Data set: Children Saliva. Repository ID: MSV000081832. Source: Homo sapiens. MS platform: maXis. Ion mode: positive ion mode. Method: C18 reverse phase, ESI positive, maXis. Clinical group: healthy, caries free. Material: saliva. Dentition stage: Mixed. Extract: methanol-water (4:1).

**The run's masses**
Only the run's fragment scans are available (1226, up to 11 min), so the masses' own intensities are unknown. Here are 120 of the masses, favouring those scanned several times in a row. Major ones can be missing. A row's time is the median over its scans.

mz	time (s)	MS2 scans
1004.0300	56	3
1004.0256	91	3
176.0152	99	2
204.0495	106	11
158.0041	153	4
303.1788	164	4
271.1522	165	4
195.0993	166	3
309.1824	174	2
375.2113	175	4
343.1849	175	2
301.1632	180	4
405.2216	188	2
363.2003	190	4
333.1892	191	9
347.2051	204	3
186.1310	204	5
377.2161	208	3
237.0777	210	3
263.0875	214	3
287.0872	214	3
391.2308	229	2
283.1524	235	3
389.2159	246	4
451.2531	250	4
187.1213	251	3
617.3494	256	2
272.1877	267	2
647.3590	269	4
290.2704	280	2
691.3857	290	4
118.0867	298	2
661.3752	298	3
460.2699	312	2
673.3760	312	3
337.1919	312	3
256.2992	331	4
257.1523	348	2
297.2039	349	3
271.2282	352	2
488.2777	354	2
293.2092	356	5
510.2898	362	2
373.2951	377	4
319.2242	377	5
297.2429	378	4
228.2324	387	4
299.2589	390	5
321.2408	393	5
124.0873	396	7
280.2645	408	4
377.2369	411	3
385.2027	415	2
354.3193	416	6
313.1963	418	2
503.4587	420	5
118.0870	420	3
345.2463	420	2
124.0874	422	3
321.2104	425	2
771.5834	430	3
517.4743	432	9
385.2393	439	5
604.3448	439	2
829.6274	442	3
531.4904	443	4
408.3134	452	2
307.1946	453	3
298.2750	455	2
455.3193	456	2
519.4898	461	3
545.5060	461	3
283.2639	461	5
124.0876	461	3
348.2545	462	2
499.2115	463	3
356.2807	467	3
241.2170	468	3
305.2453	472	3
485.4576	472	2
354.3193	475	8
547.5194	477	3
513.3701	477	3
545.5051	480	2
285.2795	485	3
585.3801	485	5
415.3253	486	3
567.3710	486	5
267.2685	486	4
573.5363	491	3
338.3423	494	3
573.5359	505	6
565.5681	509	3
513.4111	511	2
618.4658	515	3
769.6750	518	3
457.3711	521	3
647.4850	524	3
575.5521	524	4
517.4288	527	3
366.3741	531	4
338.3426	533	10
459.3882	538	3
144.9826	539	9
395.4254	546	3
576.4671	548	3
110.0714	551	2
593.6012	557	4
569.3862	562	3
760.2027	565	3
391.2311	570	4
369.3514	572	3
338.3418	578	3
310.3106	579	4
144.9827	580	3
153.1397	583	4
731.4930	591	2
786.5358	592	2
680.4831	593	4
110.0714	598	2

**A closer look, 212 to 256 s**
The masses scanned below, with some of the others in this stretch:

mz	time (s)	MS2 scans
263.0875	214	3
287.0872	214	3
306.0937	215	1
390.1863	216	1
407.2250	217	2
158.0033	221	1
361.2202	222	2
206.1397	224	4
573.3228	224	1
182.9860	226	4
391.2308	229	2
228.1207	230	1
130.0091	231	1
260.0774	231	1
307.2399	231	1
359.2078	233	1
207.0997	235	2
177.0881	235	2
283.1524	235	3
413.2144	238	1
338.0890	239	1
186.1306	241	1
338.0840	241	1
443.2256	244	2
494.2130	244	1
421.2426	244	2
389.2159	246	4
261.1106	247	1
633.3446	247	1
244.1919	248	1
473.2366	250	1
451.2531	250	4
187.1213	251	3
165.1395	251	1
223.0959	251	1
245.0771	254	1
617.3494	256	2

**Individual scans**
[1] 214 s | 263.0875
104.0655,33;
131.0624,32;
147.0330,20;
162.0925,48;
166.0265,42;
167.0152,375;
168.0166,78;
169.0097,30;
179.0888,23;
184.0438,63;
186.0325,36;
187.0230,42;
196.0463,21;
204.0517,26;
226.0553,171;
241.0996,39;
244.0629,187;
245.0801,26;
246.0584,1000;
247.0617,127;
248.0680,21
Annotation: Likely 4-(2-acetamidoethyl)benzenesulfonyl fluoride, CC(=O)NCCc1ccc(S(=O)(=O)F)cc1 (C10H12FNO3S, [M+NH4]+). Class: Benzene and substituted derivatives.
Ranked candidates for C10H12FNO3S [M+NH4]+: 0.73 4-(2-acetamidoethyl)benzenesulfonyl fluoride, CC(=O)NCCc1ccc(S(=O)(=O)F)cc1; 0.27 none of these
Peaks: m/z 162.0925 C7H13FNO2+; m/z 167.0152 C8H7O2S+; m/z 187.0230 C8H8FO2S+ (piece *CCc1ccc(S(=O)(=O)F)cc1); m/z 226.0553 C10H11FN2OS+•; m/z 246.0584 C10H13FNO3S+

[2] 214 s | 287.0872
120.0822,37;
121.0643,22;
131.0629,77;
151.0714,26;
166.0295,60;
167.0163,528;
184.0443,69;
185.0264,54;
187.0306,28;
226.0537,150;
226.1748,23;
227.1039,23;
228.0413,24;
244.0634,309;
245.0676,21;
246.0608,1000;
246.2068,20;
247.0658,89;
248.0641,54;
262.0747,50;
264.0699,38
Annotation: Best ion formula, uncertain: C12H16FN2O3S+. Another ion of the same compound would help confirm this.
Peaks: m/z 131.0629 C5H11N2S+; m/z 166.0295 C8H5FNO2+; m/z 184.0443 C5H11FNO3S+; m/z 185.0264 C8H9O3S+; m/z 226.0537 C10H12NO3S+; m/z 246.0608 C10H13FNO3S+

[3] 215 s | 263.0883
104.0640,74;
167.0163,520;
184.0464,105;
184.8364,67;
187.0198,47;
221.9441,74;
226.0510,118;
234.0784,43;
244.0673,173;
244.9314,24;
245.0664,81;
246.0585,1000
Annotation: Likely 4-(2-acetamidoethyl)benzenesulfonyl fluoride, CC(=O)NCCc1ccc(S(=O)(=O)F)cc1 (C10H12FNO3S, [M+NH4]+). Class: Benzene and substituted derivatives.
Ranked candidates for C10H12FNO3S [M+NH4]+: 0.72 4-(2-acetamidoethyl)benzenesulfonyl fluoride, CC(=O)NCCc1ccc(S(=O)(=O)F)cc1; 0.28 none of these
Peaks: m/z 184.0464 C8H9FN2S+•; m/z 244.0673 C10H13FN2O2S+•; m/z 246.0585 C10H13FNO3S+

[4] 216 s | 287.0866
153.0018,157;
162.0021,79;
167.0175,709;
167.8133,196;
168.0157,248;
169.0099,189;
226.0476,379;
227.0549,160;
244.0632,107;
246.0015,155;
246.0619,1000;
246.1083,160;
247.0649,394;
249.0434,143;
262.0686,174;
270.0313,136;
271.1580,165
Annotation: Ion formula C12H16FN2O3S+; adduct and structure open. Another ion of the same compound would help confirm this.

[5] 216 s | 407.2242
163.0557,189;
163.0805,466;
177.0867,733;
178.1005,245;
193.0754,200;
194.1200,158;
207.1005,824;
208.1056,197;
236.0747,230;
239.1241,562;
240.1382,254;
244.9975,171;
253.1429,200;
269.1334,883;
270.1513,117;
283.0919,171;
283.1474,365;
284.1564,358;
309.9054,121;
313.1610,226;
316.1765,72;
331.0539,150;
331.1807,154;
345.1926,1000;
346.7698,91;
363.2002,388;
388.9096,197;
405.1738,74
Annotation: C15H31N6O7+; most likely C15H30N6O7 as [M+H]+. No structure assigned. This scan alone may not settle the call.
Ranked candidates for C15H30N6O7 [M+H]+: 0.31 COCOCN(COC)c1nc(N(CO)COC)nc(N(COC)COC)n1; 0.69 none of these
Peaks: m/z 177.0867 C6H13N2O4+; m/z 193.0754 C13H9N2+; m/z 239.1241 C8H19N2O6+; m/z 240.1382 C14H16N4+•; m/z 269.1334 C9H21N2O7+; m/z 284.1564 C8H22N5O6+; m/z 313.1610 C12H21N6O4+

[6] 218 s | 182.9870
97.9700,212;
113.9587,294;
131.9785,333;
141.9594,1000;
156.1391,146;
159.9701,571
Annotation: Reads as inorganic or metal-containing ion.

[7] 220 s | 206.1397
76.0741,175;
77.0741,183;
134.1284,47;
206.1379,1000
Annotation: Best ion formula, uncertain: C9H20NO4+. This scan alone may not settle the call.

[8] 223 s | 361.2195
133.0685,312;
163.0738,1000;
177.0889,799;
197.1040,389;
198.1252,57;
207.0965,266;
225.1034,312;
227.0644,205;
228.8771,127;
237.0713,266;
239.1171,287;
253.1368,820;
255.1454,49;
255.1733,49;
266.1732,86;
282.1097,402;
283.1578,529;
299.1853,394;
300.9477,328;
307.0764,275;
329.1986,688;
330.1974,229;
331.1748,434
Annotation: Best ion formula, uncertain: C14H29N6O5+. This scan alone may not settle the call.

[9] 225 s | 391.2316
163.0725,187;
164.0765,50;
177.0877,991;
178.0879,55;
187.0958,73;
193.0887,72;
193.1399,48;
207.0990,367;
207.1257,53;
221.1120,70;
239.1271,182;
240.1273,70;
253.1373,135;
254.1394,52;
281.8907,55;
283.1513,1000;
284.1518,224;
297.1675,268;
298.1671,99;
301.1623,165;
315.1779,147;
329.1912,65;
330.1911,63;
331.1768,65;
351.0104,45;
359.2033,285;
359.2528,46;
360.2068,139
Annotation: C15H30N6O6, [M+H]+: Hexa(methoxymethyl)melamine or an isomer (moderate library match). COCN(COC)c1nc(N(COC)COC)nc(N(COC)COC)n1.
Peaks: m/z 207.0990 C8H11N6O+; m/z 283.1513 C13H21N3O4+•; m/z 301.1623 C11H21N6O4+; m/z 315.1779 C12H23N6O4+; m/z 329.1912 C13H25N6O4+; m/z 359.2033 C14H27N6O5+

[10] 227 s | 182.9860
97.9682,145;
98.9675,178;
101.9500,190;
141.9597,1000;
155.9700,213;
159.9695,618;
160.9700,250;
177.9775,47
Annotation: Likely iron adduct ion: FeC5H7N2O2+.

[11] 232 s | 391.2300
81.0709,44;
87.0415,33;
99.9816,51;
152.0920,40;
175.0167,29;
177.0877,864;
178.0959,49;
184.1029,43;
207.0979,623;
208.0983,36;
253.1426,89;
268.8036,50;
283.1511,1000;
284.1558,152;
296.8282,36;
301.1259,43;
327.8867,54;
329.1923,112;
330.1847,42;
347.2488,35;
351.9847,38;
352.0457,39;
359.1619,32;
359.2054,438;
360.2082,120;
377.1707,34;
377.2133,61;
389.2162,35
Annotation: Level 3: C15H30N6O6 | [M+H]+ | Hexa(methoxymethyl)melamine or isomer | COCN(COC)c1nc(N(COC)COC)nc(N(COC)COC)n1.
Peaks: m/z 283.1511 C13H21N3O4+•; m/z 329.1923 C13H25N6O4+; m/z 359.2054 C14H27N6O5+; m/z 377.2133 C14H29N6O6+

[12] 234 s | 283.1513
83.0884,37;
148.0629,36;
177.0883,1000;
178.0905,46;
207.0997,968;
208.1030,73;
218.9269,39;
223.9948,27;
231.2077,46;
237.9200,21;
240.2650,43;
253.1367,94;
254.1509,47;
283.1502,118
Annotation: Ion formula C11H19N6O3+; adduct and structure open. Possibly formed in the source.
Peaks: m/z 177.0883 C7H9N6+; m/z 207.0997 C8H11N6O+; m/z 283.1502 C11H19N6O3+ (precursor)

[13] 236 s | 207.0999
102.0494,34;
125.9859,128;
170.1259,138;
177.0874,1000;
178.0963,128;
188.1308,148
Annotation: Best ion formula, uncertain: C10H16NaO3+.
Peaks: m/z 177.0874 C9H14NaO2+

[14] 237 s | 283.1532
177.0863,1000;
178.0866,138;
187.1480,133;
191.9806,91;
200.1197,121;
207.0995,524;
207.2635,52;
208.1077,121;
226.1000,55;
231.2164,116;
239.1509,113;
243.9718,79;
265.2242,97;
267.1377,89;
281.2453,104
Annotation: Best ion formula, uncertain: C11H19N6O3+. Possibly formed in the source.
Peaks: m/z 207.0995 C8H11N6O+; m/z 208.1077 C10H14N3O2+

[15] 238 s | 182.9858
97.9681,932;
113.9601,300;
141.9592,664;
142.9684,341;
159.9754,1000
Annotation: Reads as inorganic or metal-containing ion. This scan alone may not settle the call.

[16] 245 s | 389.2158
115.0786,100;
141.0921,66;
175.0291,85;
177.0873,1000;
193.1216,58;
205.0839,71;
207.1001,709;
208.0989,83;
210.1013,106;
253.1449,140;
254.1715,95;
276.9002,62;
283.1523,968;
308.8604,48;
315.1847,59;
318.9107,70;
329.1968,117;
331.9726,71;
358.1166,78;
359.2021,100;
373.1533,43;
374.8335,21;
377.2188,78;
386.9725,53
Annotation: C15H29N6O6+; most likely C15H28N6O6 as [M+H]+. No structure assigned.
Ranked candidates for C15H28N6O6 [M+H]+: 0.09 COCN(COC)c1nc(N(COC)COC)nc(N2COC(C)OC2)n1; 0.06 COCN(CC=O)c1nc(N(COC)COC)nc(N(COC)COC)n1; 0.85 none of these
Peaks: m/z 205.0839 C8H9N6O+; m/z 210.1013 C13H12N3+; m/z 254.1715 C9H24N3O5+; m/z 359.2021 C14H27N6O5+

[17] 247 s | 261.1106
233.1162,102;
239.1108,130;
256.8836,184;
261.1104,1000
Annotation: Best ion formula, uncertain: C13H18NaO4+.

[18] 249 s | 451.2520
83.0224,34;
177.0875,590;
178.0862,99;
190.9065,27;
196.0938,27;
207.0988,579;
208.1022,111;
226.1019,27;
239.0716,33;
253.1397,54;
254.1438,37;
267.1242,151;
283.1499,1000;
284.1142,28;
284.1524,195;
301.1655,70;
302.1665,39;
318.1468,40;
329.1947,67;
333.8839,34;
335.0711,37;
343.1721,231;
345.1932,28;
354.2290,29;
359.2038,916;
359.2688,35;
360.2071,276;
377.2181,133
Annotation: Best ion formula, uncertain: C17H35N6O8+.
Ranked candidates for C17H34N6O8 [M+H]+: 0.17 COCOCN(COC)c1nc(N(COC)COC)nc(N(COC)COCOC)n1; 0.83 none of these
Peaks: m/z 178.0862 C10H12NO2+; m/z 253.1397 C9H21N2O6+; m/z 283.1499 C10H23N2O7+; m/z 318.1468 C16H20N3O4+; m/z 343.1721 C15H25N3O6+•; m/z 359.2038 C14H27N6O5+

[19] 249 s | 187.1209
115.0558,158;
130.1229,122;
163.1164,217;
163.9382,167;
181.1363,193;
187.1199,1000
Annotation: Ion formula C10H16N2Na+; adduct and structure open. Another ion of the same compound would help confirm this.

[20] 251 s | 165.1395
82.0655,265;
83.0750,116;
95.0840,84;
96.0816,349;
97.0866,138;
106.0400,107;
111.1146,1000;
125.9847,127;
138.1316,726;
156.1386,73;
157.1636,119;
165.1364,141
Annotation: Ion formula C10H17N2+; adduct and structure open. This scan alone may not settle the call. Some main peaks are unassigned, so the spectrum may be mixed.

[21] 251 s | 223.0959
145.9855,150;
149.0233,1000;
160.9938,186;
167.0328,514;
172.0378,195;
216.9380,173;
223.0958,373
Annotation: C12H15O4+; most likely C12H14O4 as [M+H]+. No structure assigned.
Ranked candidates for C12H14O4 [M+H]+: 0.34 Diethyl phthalate, CCOC(=O)c1ccccc1C(=O)OCC; 0.66 none of these
Peaks: m/z 149.0233 C8H5O3+; m/z 167.0328 C8H7O4+; m/z 223.0958 C12H15O4+ (precursor)

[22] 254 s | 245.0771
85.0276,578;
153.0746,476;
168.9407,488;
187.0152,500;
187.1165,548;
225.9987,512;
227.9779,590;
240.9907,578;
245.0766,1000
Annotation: Comes out with scan 21, and together they fit one molecule, C12H14O4, as [M+H]+ there and [M+Na]+ here. That would make the ion C12H14NaO4+.

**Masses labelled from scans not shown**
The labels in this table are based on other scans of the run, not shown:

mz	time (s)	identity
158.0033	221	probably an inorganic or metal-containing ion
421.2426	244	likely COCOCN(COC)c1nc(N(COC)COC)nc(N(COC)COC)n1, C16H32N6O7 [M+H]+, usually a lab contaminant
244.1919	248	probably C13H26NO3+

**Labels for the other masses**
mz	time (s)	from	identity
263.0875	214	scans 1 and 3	likely 4-(2-acetamidoethyl)benzenesulfonyl fluoride, C10H12FNO3S [M+NH4]+
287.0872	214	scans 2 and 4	tentatively C12H16FN2O3S+
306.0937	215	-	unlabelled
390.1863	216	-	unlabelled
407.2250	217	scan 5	probably C15H30N6O7 [M+H]+
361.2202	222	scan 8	tentatively C14H29N6O5+
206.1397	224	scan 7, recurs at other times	tentatively C9H20NO4+ (perhaps background, or a peak's tail)
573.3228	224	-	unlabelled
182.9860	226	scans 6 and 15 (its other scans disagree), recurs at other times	probably an inorganic or metal-containing ion (perhaps background, or a peak's tail)
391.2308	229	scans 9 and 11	tentatively Hexa(methoxymethyl)melamine or an isomer, C15H30N6O6 [M+H]+, usually a lab contaminant
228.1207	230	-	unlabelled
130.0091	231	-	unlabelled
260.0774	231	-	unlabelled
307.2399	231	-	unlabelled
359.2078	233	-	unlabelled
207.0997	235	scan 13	tentatively C10H16NaO3+
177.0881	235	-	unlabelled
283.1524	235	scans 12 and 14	probably C11H19N6O3+
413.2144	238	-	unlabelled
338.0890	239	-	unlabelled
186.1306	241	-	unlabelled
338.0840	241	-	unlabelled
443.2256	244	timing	probably [M+Na]+ of the molecule that gives 421.2426 (likely COCOCN(COC)c1nc(N(COC)COC)nc(N(COC)COC)n1), usually a lab contaminant
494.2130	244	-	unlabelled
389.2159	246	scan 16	probably C15H28N6O6 [M+H]+
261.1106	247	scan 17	tentatively C13H18NaO4+
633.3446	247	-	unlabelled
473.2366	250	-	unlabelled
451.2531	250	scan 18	tentatively C17H35N6O8+
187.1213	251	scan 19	probably C10H16N2Na+
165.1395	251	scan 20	probably C10H17N2+ (the spectrum may be mixed)
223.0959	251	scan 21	probably C12H14O4 [M+H]+
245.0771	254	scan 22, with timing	probably [M+Na]+ of the molecule that gives 223.0959 (C12H14O4)
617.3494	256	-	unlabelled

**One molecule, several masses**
- At 244 s, 2 masses probably come from one molecule, likely COCOCN(COC)c1nc(N(COC)COC)nc(N(COC)COC)n1 (C16H32N6O7), usually a lab contaminant: 421.2426 [M+H]+ and 443.2256 [M+Na]+.
- At 251 s, 2 masses probably come from one molecule, C12H14O4: 223.0959 [M+H]+ and 245.0771 [M+Na]+.